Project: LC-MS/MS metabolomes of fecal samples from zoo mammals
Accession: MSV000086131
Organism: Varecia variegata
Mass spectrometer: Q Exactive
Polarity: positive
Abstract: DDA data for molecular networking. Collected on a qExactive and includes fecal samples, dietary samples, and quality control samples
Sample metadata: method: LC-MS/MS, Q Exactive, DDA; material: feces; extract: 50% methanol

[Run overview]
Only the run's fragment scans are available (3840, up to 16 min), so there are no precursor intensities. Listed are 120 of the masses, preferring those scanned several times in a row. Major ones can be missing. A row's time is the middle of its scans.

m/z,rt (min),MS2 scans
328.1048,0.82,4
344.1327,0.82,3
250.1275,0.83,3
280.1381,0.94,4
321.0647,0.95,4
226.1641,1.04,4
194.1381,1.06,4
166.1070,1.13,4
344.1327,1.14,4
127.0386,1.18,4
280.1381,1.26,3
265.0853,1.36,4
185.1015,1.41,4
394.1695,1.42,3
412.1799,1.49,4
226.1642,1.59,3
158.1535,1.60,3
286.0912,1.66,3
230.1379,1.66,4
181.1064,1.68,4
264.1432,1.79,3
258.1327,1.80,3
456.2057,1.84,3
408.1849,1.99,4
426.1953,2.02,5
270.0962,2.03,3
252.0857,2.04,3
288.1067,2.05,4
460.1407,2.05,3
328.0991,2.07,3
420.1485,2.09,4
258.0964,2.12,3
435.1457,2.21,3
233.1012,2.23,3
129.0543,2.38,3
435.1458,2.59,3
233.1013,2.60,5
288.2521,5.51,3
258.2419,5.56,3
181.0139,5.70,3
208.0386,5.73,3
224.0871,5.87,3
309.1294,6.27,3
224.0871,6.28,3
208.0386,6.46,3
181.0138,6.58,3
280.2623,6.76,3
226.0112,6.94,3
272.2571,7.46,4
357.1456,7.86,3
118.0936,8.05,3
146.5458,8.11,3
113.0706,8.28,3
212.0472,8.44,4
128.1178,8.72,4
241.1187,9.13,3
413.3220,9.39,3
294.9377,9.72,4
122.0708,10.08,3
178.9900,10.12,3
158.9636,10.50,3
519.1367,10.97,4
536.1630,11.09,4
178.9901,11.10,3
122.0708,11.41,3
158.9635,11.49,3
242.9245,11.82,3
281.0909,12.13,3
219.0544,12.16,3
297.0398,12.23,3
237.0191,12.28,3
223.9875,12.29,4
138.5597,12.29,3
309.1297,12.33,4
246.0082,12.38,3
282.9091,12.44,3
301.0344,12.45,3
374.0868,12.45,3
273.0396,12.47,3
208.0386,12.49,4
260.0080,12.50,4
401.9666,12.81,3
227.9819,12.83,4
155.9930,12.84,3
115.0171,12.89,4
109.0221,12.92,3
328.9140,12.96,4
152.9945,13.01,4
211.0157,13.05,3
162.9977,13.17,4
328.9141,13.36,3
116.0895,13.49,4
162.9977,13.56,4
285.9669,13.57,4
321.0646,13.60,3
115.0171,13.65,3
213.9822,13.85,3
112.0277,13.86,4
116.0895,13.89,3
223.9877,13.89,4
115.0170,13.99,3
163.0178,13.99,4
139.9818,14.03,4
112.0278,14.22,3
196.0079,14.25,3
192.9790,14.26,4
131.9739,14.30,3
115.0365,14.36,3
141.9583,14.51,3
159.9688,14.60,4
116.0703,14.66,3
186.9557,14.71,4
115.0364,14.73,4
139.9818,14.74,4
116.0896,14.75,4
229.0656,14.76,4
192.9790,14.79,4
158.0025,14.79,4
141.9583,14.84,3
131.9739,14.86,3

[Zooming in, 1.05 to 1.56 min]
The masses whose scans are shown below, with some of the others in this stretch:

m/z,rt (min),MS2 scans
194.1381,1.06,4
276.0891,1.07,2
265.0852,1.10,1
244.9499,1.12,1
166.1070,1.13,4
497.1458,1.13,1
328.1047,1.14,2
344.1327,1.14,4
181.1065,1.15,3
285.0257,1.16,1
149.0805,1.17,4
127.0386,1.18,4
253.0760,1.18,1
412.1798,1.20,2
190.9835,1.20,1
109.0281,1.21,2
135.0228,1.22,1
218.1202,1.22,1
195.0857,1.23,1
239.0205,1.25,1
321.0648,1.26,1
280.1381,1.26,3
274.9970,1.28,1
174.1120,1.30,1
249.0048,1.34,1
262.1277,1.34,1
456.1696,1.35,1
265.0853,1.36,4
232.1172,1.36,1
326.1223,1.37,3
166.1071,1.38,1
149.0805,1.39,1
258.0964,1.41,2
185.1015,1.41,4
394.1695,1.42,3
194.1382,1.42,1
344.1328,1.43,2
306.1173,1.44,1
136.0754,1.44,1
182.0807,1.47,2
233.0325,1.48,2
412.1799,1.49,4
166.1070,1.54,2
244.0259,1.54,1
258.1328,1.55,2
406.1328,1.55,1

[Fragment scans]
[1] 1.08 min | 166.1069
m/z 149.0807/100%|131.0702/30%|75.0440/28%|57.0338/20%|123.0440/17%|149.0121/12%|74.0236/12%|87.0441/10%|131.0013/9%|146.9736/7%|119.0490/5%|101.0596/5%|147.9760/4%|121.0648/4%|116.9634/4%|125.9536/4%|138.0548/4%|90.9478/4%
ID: Ion C6H16NO4+, likely [M+NH4]+ of C6H12O4; structure open. (p = 0.97).
Peak formulas, by exact mass:
  57.0338: C3H5O+
  75.0440: C3H7O2+ (loss of C3H9NO2)
  87.0441: C4H7O2+
  101.0596: C5H9O2+
  131.0702: C6H11O3+ (loss of H2O + NH3)
  149.0807: C6H13O4+ (loss of NH3)
Chance of each structure for C6H12O4 [M+NH4]+:
  Glycerol 1-propanoate, CCC(=O)OCC(O)CO: 0.12
  3-(oxiran-2-ylmethoxy)propane-1,2-diol, OCC(O)COCC1CO1: 0.11
  2-(2-hydroxyethyl)-1,3-dioxan-5-ol, OCCC1OCC(O)CO1: 0.07
  [5-(hydroxymethyl)-1,4-dioxan-2-yl]methanol, OCC1COC(CO)CO1: 0.05
  other: 0.65

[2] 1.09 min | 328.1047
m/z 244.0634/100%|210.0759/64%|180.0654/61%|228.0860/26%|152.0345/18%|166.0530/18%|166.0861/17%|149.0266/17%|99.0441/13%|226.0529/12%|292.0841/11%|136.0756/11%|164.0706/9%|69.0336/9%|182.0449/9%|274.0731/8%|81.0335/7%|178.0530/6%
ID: Ion C11H22NO8S+, likely [M+H]+ of C11H21NO8S; structure open. (p = 0.92). Class: Carboxylic acids and derivatives.
Peak formulas, by exact mass:
  69.0336: C4H5O+
  81.0335: C5H5O+
  99.0441: C5H7O2+
  136.0756: C8H10NO+
  149.0266: C5H9O3S+
  152.0345: C7H6NO3+
  164.0706: C9H10NO2+
  166.0530: C5H12NO3S+
  166.0861: C9H12NO2+
  178.0530: C6H12NO3S+
  180.0654: C9H10NO3+
  182.0449: C8H8NO4+
  210.0759: C10H12NO4+
  226.0529: C10H12NO3S+
  228.0860: C10H14NO5+
  244.0634: C10H14NO4S+
  292.0841: C11H18NO6S+ (loss of 2 H2O)
Chance of each structure for C11H21NO8S [M+H]+:
  CS(=O)CCC(NCC(=O)C(O)C(O)C(O)CO)C(=O)O (in silico): 0.13
  other: 0.87

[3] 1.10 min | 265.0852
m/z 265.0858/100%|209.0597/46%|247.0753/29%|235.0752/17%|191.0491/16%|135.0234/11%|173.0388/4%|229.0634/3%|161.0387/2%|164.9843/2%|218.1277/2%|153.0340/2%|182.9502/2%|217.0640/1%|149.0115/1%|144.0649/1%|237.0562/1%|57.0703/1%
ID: Formula only (level 4): ion C17H13O3+; adduct uncertain.
Peak formulas, by exact mass:
  209.0597: C14H9O2+ (loss of C3H4O)
  235.0752: C16H11O2+ (loss of CH2O)
  247.0753: C17H11O2+ (loss of H2O)
  265.0858: C17H13O3+ precursor

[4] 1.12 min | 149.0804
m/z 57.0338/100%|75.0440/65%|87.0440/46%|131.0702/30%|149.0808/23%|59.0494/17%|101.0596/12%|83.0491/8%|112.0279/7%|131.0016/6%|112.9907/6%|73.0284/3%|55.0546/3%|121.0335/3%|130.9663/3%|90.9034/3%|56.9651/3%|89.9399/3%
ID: Level 3: related to the [M+H]+ ion of Ethylene glycol diglycidyl ether, C(COCC1CO1)OCC1CO1, with -C2H2 (-26.0157 Da). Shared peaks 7, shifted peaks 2. Formula C6H12O4, [M+H]+. The scaffold is a hypothesis.
Peak formulas, by exact mass:
  55.0546: C4H7+ (loss of C2H6O4)
  57.0338: C3H5O+ (loss of C3H8O3)
  59.0494: C3H7O+ (loss of C3H6O3)
  73.0284: C3H5O2+ (loss of C3H8O2)
  75.0440: C3H7O2+ (loss of C3H6O2)
  83.0491: C5H7O+
  87.0440: C4H7O2+ (loss of C2H6O2)
  101.0596: C5H9O2+ (loss of CH4O2)
  131.0702: C6H11O3+ (loss of H2O)
  149.0808: C6H13O4+ precursor

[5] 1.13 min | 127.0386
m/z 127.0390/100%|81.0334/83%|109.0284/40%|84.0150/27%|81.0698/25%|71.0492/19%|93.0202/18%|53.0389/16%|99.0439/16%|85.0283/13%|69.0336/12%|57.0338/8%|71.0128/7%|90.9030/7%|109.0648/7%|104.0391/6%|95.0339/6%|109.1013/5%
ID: Ion formula C6H7O3+; adduct and structure open. (p = 1.00).
Peak formulas, by exact mass:
  53.0389: C4H5+ (loss of C2H2O3)
  57.0338: C3H5O+ (loss of C3H2O2)
  69.0336: C4H5O+ (loss of C2H2O2)
  71.0128: C3H3O2+ (loss of C3H4O)
  71.0492: C4H7O+ (loss of C2O2)
  81.0334: C5H5O+ (loss of CH2O2)
  85.0283: C4H5O2+ (loss of C2H2O)
  99.0439: C5H7O2+ (loss of CO)
  109.0284: C6H5O2+ (loss of H2O)
  127.0390: C6H7O3+ precursor

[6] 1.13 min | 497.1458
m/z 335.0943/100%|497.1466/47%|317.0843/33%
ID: Ion formula C17H30NaO15+; adduct and structure open. (p = 0.93).
Peak formulas, by exact mass:
  317.0843: C11H18NaO9+
  335.0943: C11H20NaO10+
  497.1466: C17H30NaO15+ precursor
Chance of each structure for C17H30O15 [M+Na]+:
  beta-Galp-(1->3)-Galp-(1->4)-Xylp, OCC1OC(OC2C(O)C(CO)OC(OC3COC(O)C(O)C3O)C2O)C(O)C(O)C1O: 0.06
  OCC1OC(OC2C(OCC3OC(O)C(O)C(O)C3O)OCC(O)C2O)C(O)C(O)C1O: 0.04
  OCC1OC(OC2COC(OC3C(O)OC(CO)C(O)C3O)C(O)C2O)C(O)C(O)C1O: 0.04
  OCC1OC(OC2C(O)C(CO)OC(O)C2OC2OCC(O)C(O)C2O)C(O)C(O)C1O: 0.04
  other: 0.82

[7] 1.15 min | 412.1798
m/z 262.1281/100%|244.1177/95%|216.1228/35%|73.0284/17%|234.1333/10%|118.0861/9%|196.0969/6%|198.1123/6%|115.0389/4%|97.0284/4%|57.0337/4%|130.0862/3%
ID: Ion formula C16H30NO11+; adduct and structure open. (p = 0.97). Class: Carboxylic acids and derivatives.
Peak formulas, by exact mass:
  73.0284: C3H5O2+
  97.0284: C5H5O2+
  115.0389: C5H7O3+
  118.0861: C5H12NO2+
  196.0969: C10H14NO3+
  198.1123: C10H16NO3+
  216.1228: C10H18NO4+
  234.1333: C10H20NO5+
  244.1177: C11H18NO5+
  262.1281: C11H20NO6+

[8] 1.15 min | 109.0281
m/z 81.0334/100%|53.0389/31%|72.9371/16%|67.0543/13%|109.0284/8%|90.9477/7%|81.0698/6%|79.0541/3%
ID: Ion formula C6H5O2+; adduct and structure open. (p = 1.00).
Peak formulas, by exact mass:
  53.0389: C4H5+ (loss of C2O2)
  81.0334: C5H5O+ (loss of CO)
  109.0284: C6H5O2+ precursor
Chance of each structure:
  5-Hydroxymethyl-2-furancarboxaldehyde, O=Cc1ccc(CO)o1 as [M+H-H2O]+: 0.09
  pyrylium-3-carbaldehyde, O=Cc1ccc[o+]c1 as [M]+: 0.04
  1,4-benzoquinone, O=C1C=CC(=O)C=C1 as [M+H]+: 0.04
  4-oxohexa-2,5-dienoic acid, C=CC(=O)C=CC(=O)O as [M+H-H2O]+: 0.04
  other: 0.79

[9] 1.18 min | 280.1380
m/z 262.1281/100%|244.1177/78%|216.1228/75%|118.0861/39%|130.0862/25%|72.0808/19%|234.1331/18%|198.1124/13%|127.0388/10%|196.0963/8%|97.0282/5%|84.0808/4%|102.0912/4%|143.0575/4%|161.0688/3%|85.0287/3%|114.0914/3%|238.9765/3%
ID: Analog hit: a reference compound | CC(C)CC(NC(C=O)C(O)C(O)C(O)CO)C(=O)O | [M+H]+ | delta -14.0157 | -CH2. 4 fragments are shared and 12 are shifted. So [M+H]+ of C11H21NO7. Reads as one CH2 fewer (demethylated form or lower homolog). The link is tentative.
Peak formulas, by exact mass:
  72.0808: C4H10N+
  85.0287: C4H5O2+
  97.0282: C5H5O2+
  114.0914: C6H12NO+
  118.0861: C5H12NO2+
  127.0388: C6H7O3+
  196.0963: C10H14NO3+
  198.1124: C10H16NO3+
  216.1228: C10H18NO4+ (loss of CH2O2 + H2O)
  234.1331: C10H20NO5+ (loss of CH2O2)
  244.1177: C11H18NO5+ (loss of 2 H2O)
  262.1281: C11H20NO6+ (loss of H2O)

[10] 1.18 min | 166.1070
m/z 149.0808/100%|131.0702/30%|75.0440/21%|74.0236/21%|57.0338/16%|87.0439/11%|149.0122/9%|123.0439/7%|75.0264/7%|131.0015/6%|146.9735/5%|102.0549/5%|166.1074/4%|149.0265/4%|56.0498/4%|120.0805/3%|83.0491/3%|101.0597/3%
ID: Ion formula C6H16NO4+; adduct and structure open. (p = 0.99).
Peak formulas, by exact mass:
  57.0338: C3H5O+
  75.0440: C3H7O2+ (loss of C3H9NO2)
  87.0439: C4H7O2+
  131.0702: C6H11O3+ (loss of H2O + NH3)
  149.0808: C6H13O4+ (loss of NH3)
  166.1074: C6H16NO4+ precursor

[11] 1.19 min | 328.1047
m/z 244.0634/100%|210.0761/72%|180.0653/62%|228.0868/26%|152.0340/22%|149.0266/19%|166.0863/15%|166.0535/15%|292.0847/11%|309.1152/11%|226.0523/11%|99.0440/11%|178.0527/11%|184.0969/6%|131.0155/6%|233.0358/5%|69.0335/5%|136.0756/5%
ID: Ion C11H22NO8S+, likely [M+H]+ of C11H21NO8S; structure open. (p = 0.92). Class: Carboxylic acids and derivatives.
Peak formulas, by exact mass:
  69.0335: C4H5O+
  99.0440: C5H7O2+
  131.0155: C5H7O2S+
  136.0756: C8H10NO+
  149.0266: C5H9O3S+
  152.0340: C7H6NO3+
  166.0535: C5H12NO3S+
  166.0863: C9H12NO2+
  178.0527: C6H12NO3S+
  180.0653: C9H10NO3+
  184.0969: C9H14NO3+
  210.0761: C10H12NO4+
  226.0523: C10H12NO3S+
  228.0868: C10H14NO5+
  244.0634: C10H14NO4S+
  292.0847: C11H18NO6S+ (loss of 2 H2O)
Chance of each structure for C11H21NO8S [M+H]+:
  CS(=O)CCC(NCC(=O)C(O)C(O)C(O)CO)C(=O)O (in silico): 0.13
  other: 0.87

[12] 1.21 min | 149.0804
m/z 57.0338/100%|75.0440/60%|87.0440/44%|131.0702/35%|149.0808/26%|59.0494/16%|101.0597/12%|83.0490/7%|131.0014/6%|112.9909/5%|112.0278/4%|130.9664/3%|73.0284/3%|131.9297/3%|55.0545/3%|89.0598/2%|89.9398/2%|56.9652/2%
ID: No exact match. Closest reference: Ethylene glycol diglycidyl ether, C(COCC1CO1)OCC1CO1 ([M+H]+ 175.0965), shifted by -26.0157 (-C2H2). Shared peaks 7, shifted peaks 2. So [M+H]+ of C6H12O4. The formula is firmer than the structure.
Peak formulas, by exact mass:
  55.0545: C4H7+ (loss of C2H6O4)
  57.0338: C3H5O+ (loss of C3H8O3)
  59.0494: C3H7O+ (loss of C3H6O3)
  73.0284: C3H5O2+ (loss of C3H8O2)
  75.0440: C3H7O2+ (loss of C3H6O2)
  83.0490: C5H7O+
  87.0440: C4H7O2+ (loss of C2H6O2)
  89.0598: C4H9O2+ (loss of C2H4O2)
  101.0597: C5H9O2+ (loss of CH4O2)
  131.0702: C6H11O3+ (loss of H2O)
  149.0808: C6H13O4+ precursor

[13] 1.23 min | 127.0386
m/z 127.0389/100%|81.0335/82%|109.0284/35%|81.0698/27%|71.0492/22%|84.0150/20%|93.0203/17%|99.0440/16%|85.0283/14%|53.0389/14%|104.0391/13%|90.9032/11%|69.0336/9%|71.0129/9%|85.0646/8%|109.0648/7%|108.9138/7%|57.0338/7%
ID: Ion formula C6H7O3+; adduct and structure open. (p = 1.00).
Peak formulas, by exact mass:
  53.0389: C4H5+ (loss of C2H2O3)
  57.0338: C3H5O+ (loss of C3H2O2)
  69.0336: C4H5O+ (loss of C2H2O2)
  71.0129: C3H3O2+ (loss of C3H4O)
  71.0492: C4H7O+ (loss of C2O2)
  81.0335: C5H5O+ (loss of CH2O2)
  85.0283: C4H5O2+ (loss of C2H2O)
  99.0440: C5H7O2+ (loss of CO)
  109.0284: C6H5O2+ (loss of H2O)
  127.0389: C6H7O3+ precursor

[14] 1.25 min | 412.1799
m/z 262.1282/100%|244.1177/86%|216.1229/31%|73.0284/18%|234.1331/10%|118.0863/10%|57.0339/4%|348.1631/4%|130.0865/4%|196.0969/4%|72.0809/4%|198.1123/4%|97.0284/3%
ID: Ion formula C16H30NO11+; adduct and structure open. (p = 0.97). Class: Carboxylic acids and derivatives.
Peak formulas, by exact mass:
  57.0339: C3H5O+
  72.0809: C4H10N+
  73.0284: C3H5O2+
  118.0863: C5H12NO2+
  130.0865: C6H12NO2+
  196.0969: C10H14NO3+
  216.1229: C10H18NO4+
  234.1331: C10H20NO5+
  244.1177: C11H18NO5+
  262.1282: C11H20NO6+

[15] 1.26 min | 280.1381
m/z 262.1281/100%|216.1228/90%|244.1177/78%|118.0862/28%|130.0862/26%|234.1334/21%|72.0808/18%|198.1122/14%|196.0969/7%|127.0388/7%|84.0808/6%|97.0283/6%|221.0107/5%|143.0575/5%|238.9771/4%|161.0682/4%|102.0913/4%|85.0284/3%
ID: Level 3: related to the [M+H]+ ion of a known compound, CC(C)(C)C(N)C(=O)OCC(=O)C(O)C(O)C(O)CO, with -CH2 (-14.0157 Da). (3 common, 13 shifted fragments) Ion C11H22NO7+, neutral C11H21NO7. Reads as one CH2 fewer (demethylated form or lower homolog). The formula is firmer than the structure.
Peak formulas, by exact mass:
  72.0808: C4H10N+
  84.0808: C5H10N+
  85.0284: C4H5O2+
  97.0283: C5H5O2+
  102.0913: C5H12NO+
  118.0862: C5H12NO2+
  130.0862: C6H12NO2+
  196.0969: C10H14NO3+
  198.1122: C10H16NO3+
  216.1228: C10H18NO4+ (loss of CH2O2 + H2O)
  234.1334: C10H20NO5+ (loss of CH2O2)
  244.1177: C11H18NO5+ (loss of 2 H2O)
  262.1281: C11H20NO6+ (loss of H2O)

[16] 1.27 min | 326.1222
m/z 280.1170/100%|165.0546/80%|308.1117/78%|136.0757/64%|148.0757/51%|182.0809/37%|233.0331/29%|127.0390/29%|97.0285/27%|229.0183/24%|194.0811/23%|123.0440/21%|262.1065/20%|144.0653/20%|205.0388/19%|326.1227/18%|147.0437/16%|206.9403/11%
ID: Ion formula C15H20NO7+; adduct and structure open. (p = 1.00). Class: Carboxylic acids and derivatives.
Peak formulas, by exact mass:
  97.0285: C5H5O2+
  123.0440: C7H7O2+
  127.0390: C6H7O3+
  136.0757: C8H10NO+
  144.0653: C6H10NO3+
  147.0437: C9H7O2+
  148.0757: C9H10NO+
  165.0546: C9H9O3+
  182.0809: C9H12NO3+
  194.0811: C10H12NO3+
  262.1065: C14H16NO4+ (loss of CH2O2 + H2O)
  280.1170: C14H18NO5+ (loss of CH2O2)
  308.1117: C15H18NO6+ (loss of H2O)
  326.1227: C15H20NO7+ precursor

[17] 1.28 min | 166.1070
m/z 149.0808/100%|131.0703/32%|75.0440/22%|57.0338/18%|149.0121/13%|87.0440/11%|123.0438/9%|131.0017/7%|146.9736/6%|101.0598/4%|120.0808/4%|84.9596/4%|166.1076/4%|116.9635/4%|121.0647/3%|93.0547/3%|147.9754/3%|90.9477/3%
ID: Ion C6H16NO4+, likely [M+NH4]+ of C6H12O4; structure open. (p = 0.98).
Peak formulas, by exact mass:
  57.0338: C3H5O+
  75.0440: C3H7O2+ (loss of C3H9NO2)
  87.0440: C4H7O2+
  101.0598: C5H9O2+
  131.0703: C6H11O3+ (loss of H2O + NH3)
  149.0808: C6H13O4+ (loss of NH3)
  166.1076: C6H16NO4+ precursor
Chance of each structure for C6H12O4 [M+NH4]+:
  Glycerol 1-propanoate, CCC(=O)OCC(O)CO: 0.12
  3-(oxiran-2-ylmethoxy)propane-1,2-diol, OCC(O)COCC1CO1: 0.11
  2-(2-hydroxyethyl)-1,3-dioxan-5-ol, OCCC1OCC(O)CO1: 0.07
  [5-(hydroxymethyl)-1,4-dioxan-2-yl]methanol, OCC1COC(CO)CO1: 0.05
  other: 0.65

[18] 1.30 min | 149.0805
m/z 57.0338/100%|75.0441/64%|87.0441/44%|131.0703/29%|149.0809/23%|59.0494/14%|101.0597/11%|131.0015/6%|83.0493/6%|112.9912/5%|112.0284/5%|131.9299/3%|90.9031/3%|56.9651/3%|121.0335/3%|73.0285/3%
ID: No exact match. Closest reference: Ethylene glycol diglycidyl ether, C(COCC1CO1)OCC1CO1 ([M+H]+ 175.0965), shifted by -26.0157 (-C2H2). 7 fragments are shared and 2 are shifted. So [M+H]+ of C6H12O4. The formula is firmer than the structure.
Peak formulas, by exact mass:
  57.0338: C3H5O+ (loss of C3H8O3)
  59.0494: C3H7O+ (loss of C3H6O3)
  73.0285: C3H5O2+ (loss of C3H8O2)
  75.0441: C3H7O2+ (loss of C3H6O2)
  83.0493: C5H7O+
  87.0441: C4H7O2+ (loss of C2H6O2)
  101.0597: C5H9O2+ (loss of CH4O2)
  131.0703: C6H11O3+ (loss of H2O)
  149.0809: C6H13O4+ precursor

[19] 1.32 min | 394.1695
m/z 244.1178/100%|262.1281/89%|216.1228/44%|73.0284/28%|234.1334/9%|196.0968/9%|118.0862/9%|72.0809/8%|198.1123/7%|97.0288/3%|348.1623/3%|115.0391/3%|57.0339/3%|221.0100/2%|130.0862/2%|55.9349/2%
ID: Ion formula C16H28NO10+; adduct and structure open. (p = 1.00).
Peak formulas, by exact mass:
  72.0809: C4H10N+
  73.0284: C3H5O2+
  118.0862: C5H12NO2+
  196.0968: C10H14NO3+
  198.1123: C10H16NO3+
  216.1228: C10H18NO4+
  234.1334: C10H20NO5+
  244.1178: C11H18NO5+
  262.1281: C11H20NO6+

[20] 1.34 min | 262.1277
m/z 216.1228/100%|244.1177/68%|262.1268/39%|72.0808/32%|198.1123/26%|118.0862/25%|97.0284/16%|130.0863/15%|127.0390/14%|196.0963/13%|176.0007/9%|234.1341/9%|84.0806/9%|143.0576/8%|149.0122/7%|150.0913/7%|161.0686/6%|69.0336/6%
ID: Ion formula C11H20NO6+; adduct and structure open. (p = 1.00). Class: Carboxylic acids and derivatives.
Peak formulas, by exact mass:
  69.0336: C4H5O+
  72.0808: C4H10N+
  84.0806: C5H10N+
  97.0284: C5H5O2+
  118.0862: C5H12NO2+
  127.0390: C6H7O3+
  130.0863: C6H12NO2+
  150.0913: C9H12NO+
  196.0963: C10H14NO3+
  198.1123: C10H16NO3+ (loss of CH2O2 + H2O)
  216.1228: C10H18NO4+ (loss of CH2O2)
  234.1341: C10H20NO5+ (loss of CO)
  244.1177: C11H18NO5+ (loss of H2O)
  262.1268: C11H20NO6+ precursor

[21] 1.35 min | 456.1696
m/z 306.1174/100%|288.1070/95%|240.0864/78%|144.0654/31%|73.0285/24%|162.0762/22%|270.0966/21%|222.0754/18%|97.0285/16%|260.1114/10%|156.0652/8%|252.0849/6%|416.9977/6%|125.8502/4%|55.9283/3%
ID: Tentative composition C17H30NO13+. (p = 0.74).
Peak formulas, by exact mass:
  73.0285: C3H5O2+
  97.0285: C5H5O2+
  144.0654: C6H10NO3+
  156.0652: C7H10NO3+
  162.0762: C6H12NO4+
  222.0754: C11H12NO4+
  240.0864: C11H14NO5+
  288.1070: C12H18NO7+
  306.1174: C12H20NO8+

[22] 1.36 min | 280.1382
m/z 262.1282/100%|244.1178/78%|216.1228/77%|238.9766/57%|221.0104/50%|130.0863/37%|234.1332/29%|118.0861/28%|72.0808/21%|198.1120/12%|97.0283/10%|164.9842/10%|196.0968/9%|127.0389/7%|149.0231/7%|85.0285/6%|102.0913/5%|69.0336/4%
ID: Ion C11H22NO7+, likely [M+H]+ of C11H21NO7; structure open. (p = 0.96). Class: Carboxylic acids and derivatives.
Peak formulas, by exact mass:
  69.0336: C4H5O+
  72.0808: C4H10N+
  85.0285: C4H5O2+
  97.0283: C5H5O2+
  102.0913: C5H12NO+
  118.0861: C5H12NO2+
  127.0389: C6H7O3+
  130.0863: C6H12NO2+
  149.0231: C8H5O3+
  196.0968: C10H14NO3+
  198.1120: C10H16NO3+
  216.1228: C10H18NO4+ (loss of CH2O2 + H2O)
  234.1332: C10H20NO5+ (loss of CH2O2)
  244.1178: C11H18NO5+ (loss of 2 H2O)
  262.1282: C11H20NO6+ (loss of H2O)
Chance of each structure for C11H21NO7 [M+H]+:
  N-(1-Deoxy-1-fructosyl)valine, CC(C)C(NCC1(O)OC(CO)C(O)C1O)C(=O)O: 0.15
  CC(C)C(NCC(=O)C(O)C(O)C(O)CO)C(=O)O: 0.08
  N-(1-deoxy-fructopyranos-1-yl)-valine betaine, CC(C)C(NCC1(O)OCC(O)C(O)C1O)C(=O)O: 0.07
  other: 0.70

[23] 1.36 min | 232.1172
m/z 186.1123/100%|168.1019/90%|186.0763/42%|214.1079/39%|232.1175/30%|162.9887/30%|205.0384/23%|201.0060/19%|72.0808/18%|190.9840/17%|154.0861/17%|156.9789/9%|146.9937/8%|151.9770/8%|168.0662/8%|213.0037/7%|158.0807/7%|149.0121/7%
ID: Ion C10H18NO5+, likely [M+H]+ of C10H17NO5; structure open. (p = 0.79). Class: Carboxylic acids and derivatives.
Peak formulas, by exact mass:
  72.0808: C4H10N+
  154.0861: C8H12NO2+ (loss of C2H6O3)
  158.0807: C7H12NO3+ (loss of C3H6O2)
  168.0662: C8H10NO3+
  168.1019: C9H14NO2+ (loss of CH2O2 + H2O)
  186.0763: C8H12NO4+ (loss of C2H6O)
  186.1123: C9H16NO3+ (loss of CH2O2)
  214.1079: C10H16NO4+ (loss of H2O)
  232.1175: C10H18NO5+ precursor

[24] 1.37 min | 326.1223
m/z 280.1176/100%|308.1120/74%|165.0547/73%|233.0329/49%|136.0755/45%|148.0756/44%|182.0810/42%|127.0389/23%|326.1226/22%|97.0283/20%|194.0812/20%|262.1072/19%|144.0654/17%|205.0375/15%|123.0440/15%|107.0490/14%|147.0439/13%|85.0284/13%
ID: Ion formula C15H20NO7+; adduct and structure open. (p = 1.00). Class: Carboxylic acids and derivatives.
Peak formulas, by exact mass:
  85.0284: C4H5O2+
  97.0283: C5H5O2+
  107.0490: C7H7O+
  123.0440: C7H7O2+
  127.0389: C6H7O3+
  136.0755: C8H10NO+
  144.0654: C6H10NO3+
  147.0439: C9H7O2+
  148.0756: C9H10NO+
  165.0547: C9H9O3+
  182.0810: C9H12NO3+
  194.0812: C10H12NO3+
  205.0375: C10H7NO4+•
  262.1072: C14H16NO4+ (loss of CH2O2 + H2O)
  280.1176: C14H18NO5+ (loss of CH2O2)
  308.1120: C15H18NO6+ (loss of H2O)
  326.1226: C15H20NO7+ precursor

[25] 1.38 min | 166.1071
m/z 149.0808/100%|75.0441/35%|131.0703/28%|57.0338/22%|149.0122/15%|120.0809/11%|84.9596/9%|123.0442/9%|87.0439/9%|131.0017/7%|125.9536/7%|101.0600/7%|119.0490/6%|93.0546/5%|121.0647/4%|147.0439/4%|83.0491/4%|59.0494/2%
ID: Ion C6H16NO4+, likely [M+NH4]+ of C6H12O4; structure open. (p = 0.98).
Peak formulas, by exact mass:
  57.0338: C3H5O+
  75.0441: C3H7O2+ (loss of C3H9NO2)
  87.0439: C4H7O2+
  93.0546: C3H9O3+ (loss of C3H7NO)
  101.0600: C5H9O2+
  131.0703: C6H11O3+ (loss of H2O + NH3)
  149.0808: C6H13O4+ (loss of NH3)
Chance of each structure for C6H12O4 [M+NH4]+:
  Glycerol 1-propanoate, CCC(=O)OCC(O)CO: 0.12
  3-(oxiran-2-ylmethoxy)propane-1,2-diol, OCC(O)COCC1CO1: 0.11
  2-(2-hydroxyethyl)-1,3-dioxan-5-ol, OCCC1OCC(O)CO1: 0.07
  [5-(hydroxymethyl)-1,4-dioxan-2-yl]methanol, OCC1COC(CO)CO1: 0.05
  other: 0.65

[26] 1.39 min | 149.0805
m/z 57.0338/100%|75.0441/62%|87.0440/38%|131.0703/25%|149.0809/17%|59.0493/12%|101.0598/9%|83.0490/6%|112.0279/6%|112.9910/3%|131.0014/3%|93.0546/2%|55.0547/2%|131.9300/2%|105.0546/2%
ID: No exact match. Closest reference: Ethylene glycol diglycidyl ether, C(COCC1CO1)OCC1CO1 ([M+H]+ 175.0965), shifted by -26.0157 (-C2H2). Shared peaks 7, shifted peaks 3. That gives C6H12O4 ([M+H]+). The scaffold is a hypothesis.
Peak formulas, by exact mass:
  55.0547: C4H7+ (loss of C2H6O4)
  57.0338: C3H5O+ (loss of C3H8O3)
  59.0493: C3H7O+ (loss of C3H6O3)
  75.0441: C3H7O2+ (loss of C3H6O2)
  83.0490: C5H7O+
  87.0440: C4H7O2+ (loss of C2H6O2)
  93.0546: C3H9O3+ (loss of C3H4O)
  101.0598: C5H9O2+ (loss of CH4O2)
  105.0546: C4H9O3+ (loss of C2H4O)
  131.0703: C6H11O3+ (loss of H2O)
  149.0809: C6H13O4+ precursor

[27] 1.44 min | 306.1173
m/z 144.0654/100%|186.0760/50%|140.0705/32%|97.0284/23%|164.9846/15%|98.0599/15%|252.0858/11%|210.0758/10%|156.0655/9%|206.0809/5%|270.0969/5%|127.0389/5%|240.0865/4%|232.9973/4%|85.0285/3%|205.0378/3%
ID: Tentative composition C12H20NO8+. (p = 0.84).
Peak formulas, by exact mass:
  97.0284: C5H5O2+
  98.0599: C5H8NO+
  127.0389: C6H7O3+
  140.0705: C7H10NO2+
  144.0654: C6H10NO3+
  156.0655: C7H10NO3+
  186.0760: C8H12NO4+
  206.0809: C11H12NO3+
  210.0758: C10H12NO4+
  240.0865: C11H14NO5+
  252.0858: C12H14NO5+ (loss of 3 H2O)
  270.0969: C12H16NO6+ (loss of 2 H2O)

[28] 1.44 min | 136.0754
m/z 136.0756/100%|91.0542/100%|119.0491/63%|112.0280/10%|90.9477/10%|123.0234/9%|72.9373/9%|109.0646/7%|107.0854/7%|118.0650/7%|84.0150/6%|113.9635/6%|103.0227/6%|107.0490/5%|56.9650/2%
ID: Ion formula C8H10NO+; adduct and structure open. (p = 1.00).
Peak formulas, by exact mass:
  91.0542: C7H7+ (loss of CH3NO)
  107.0490: C7H7O+ (loss of CH3N)
  109.0646: C7H9O+ (loss of HCN)
  118.0650: C8H8N+ (loss of H2O)
  119.0491: C8H7O+ (loss of NH3)
  136.0756: C8H10NO+ precursor

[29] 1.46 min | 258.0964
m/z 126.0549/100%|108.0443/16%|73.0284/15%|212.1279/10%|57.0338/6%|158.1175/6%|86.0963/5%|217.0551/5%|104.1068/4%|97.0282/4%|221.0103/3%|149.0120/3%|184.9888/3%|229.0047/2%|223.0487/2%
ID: Ion C11H16NO6+, likely [M+H]+ of C11H15NO6; structure open. (p = 0.91).
Peak formulas, by exact mass:
  57.0338: C3H5O+
  73.0284: C3H5O2+
  86.0963: C5H12N+
  108.0443: C6H6NO+
  126.0549: C6H8NO2+
  158.1175: C8H16NO2+ (loss of C3O4)

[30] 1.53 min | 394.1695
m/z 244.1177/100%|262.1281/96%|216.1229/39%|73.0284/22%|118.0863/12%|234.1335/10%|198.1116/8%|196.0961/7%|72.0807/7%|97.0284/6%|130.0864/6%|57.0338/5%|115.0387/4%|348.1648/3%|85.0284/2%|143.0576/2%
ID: Ion formula C16H28NO10+; adduct and structure open. (p = 1.00).
Peak formulas, by exact mass:
  57.0338: C3H5O+
  72.0807: C4H10N+
  73.0284: C3H5O2+
  97.0284: C5H5O2+
  118.0863: C5H12NO2+
  130.0864: C6H12NO2+
  196.0961: C10H14NO3+
  198.1116: C10H16NO3+
  216.1229: C10H18NO4+
  234.1335: C10H20NO5+
  244.1177: C11H18NO5+
  262.1281: C11H20NO6+

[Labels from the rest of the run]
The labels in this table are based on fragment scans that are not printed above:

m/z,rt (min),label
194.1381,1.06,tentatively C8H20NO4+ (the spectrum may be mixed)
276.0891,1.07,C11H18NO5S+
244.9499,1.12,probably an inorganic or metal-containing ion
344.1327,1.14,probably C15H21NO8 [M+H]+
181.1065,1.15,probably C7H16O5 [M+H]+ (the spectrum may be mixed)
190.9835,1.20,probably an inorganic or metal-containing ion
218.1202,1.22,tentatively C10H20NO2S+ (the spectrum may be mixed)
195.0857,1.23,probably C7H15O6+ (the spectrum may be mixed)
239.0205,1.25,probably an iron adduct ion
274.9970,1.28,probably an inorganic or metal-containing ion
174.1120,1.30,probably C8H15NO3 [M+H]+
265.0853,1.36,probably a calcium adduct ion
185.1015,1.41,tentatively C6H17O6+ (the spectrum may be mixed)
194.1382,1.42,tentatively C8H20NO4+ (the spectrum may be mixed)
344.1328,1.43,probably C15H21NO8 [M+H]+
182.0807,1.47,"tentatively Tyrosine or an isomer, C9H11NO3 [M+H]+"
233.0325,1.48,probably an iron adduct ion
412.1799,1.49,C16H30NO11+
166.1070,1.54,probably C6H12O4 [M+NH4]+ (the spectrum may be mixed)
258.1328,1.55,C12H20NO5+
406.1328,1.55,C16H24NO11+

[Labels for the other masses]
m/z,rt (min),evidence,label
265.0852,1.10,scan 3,C17H13O3+
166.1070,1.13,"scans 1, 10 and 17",probably C6H12O4 [M+NH4]+
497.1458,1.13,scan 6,C17H30NaO15+
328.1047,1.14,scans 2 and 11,probably C11H21NO8S [M+H]+
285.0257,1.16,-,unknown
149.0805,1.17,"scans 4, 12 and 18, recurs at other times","probably C6H12O4 [M+H]+ (perhaps background, or a peak's tail)"
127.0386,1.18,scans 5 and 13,C6H7O3+
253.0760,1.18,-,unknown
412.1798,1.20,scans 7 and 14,C16H30NO11+
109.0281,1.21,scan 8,C6H5O2+
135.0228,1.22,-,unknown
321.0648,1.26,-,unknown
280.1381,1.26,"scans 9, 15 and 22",probably C11H21NO7 [M+H]+
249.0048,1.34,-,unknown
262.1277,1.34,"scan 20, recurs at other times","C11H20NO6+ (perhaps background, or a peak's tail)"
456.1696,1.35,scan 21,tentatively C17H30NO13+
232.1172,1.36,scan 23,probably C10H17NO5 [M+H]+
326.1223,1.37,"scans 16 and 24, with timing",probably [M+H-H2O]+ of the molecule that gives 344.1328 (C15H21NO8)
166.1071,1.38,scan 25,probably C6H12O4 [M+NH4]+
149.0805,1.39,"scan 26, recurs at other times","probably C6H12O4 [M+H]+ (perhaps background, or a peak's tail)"
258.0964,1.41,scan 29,probably C11H15NO6 [M+H]+
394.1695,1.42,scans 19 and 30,C16H28NO10+
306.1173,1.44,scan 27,tentatively C12H20NO8+
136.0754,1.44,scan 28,C8H10NO+
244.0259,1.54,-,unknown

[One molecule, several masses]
- At 1.43 min, 2 masses probably come from one molecule, C15H21NO8: 344.1328 [M+H]+ and 326.1223 [M+H-H2O]+.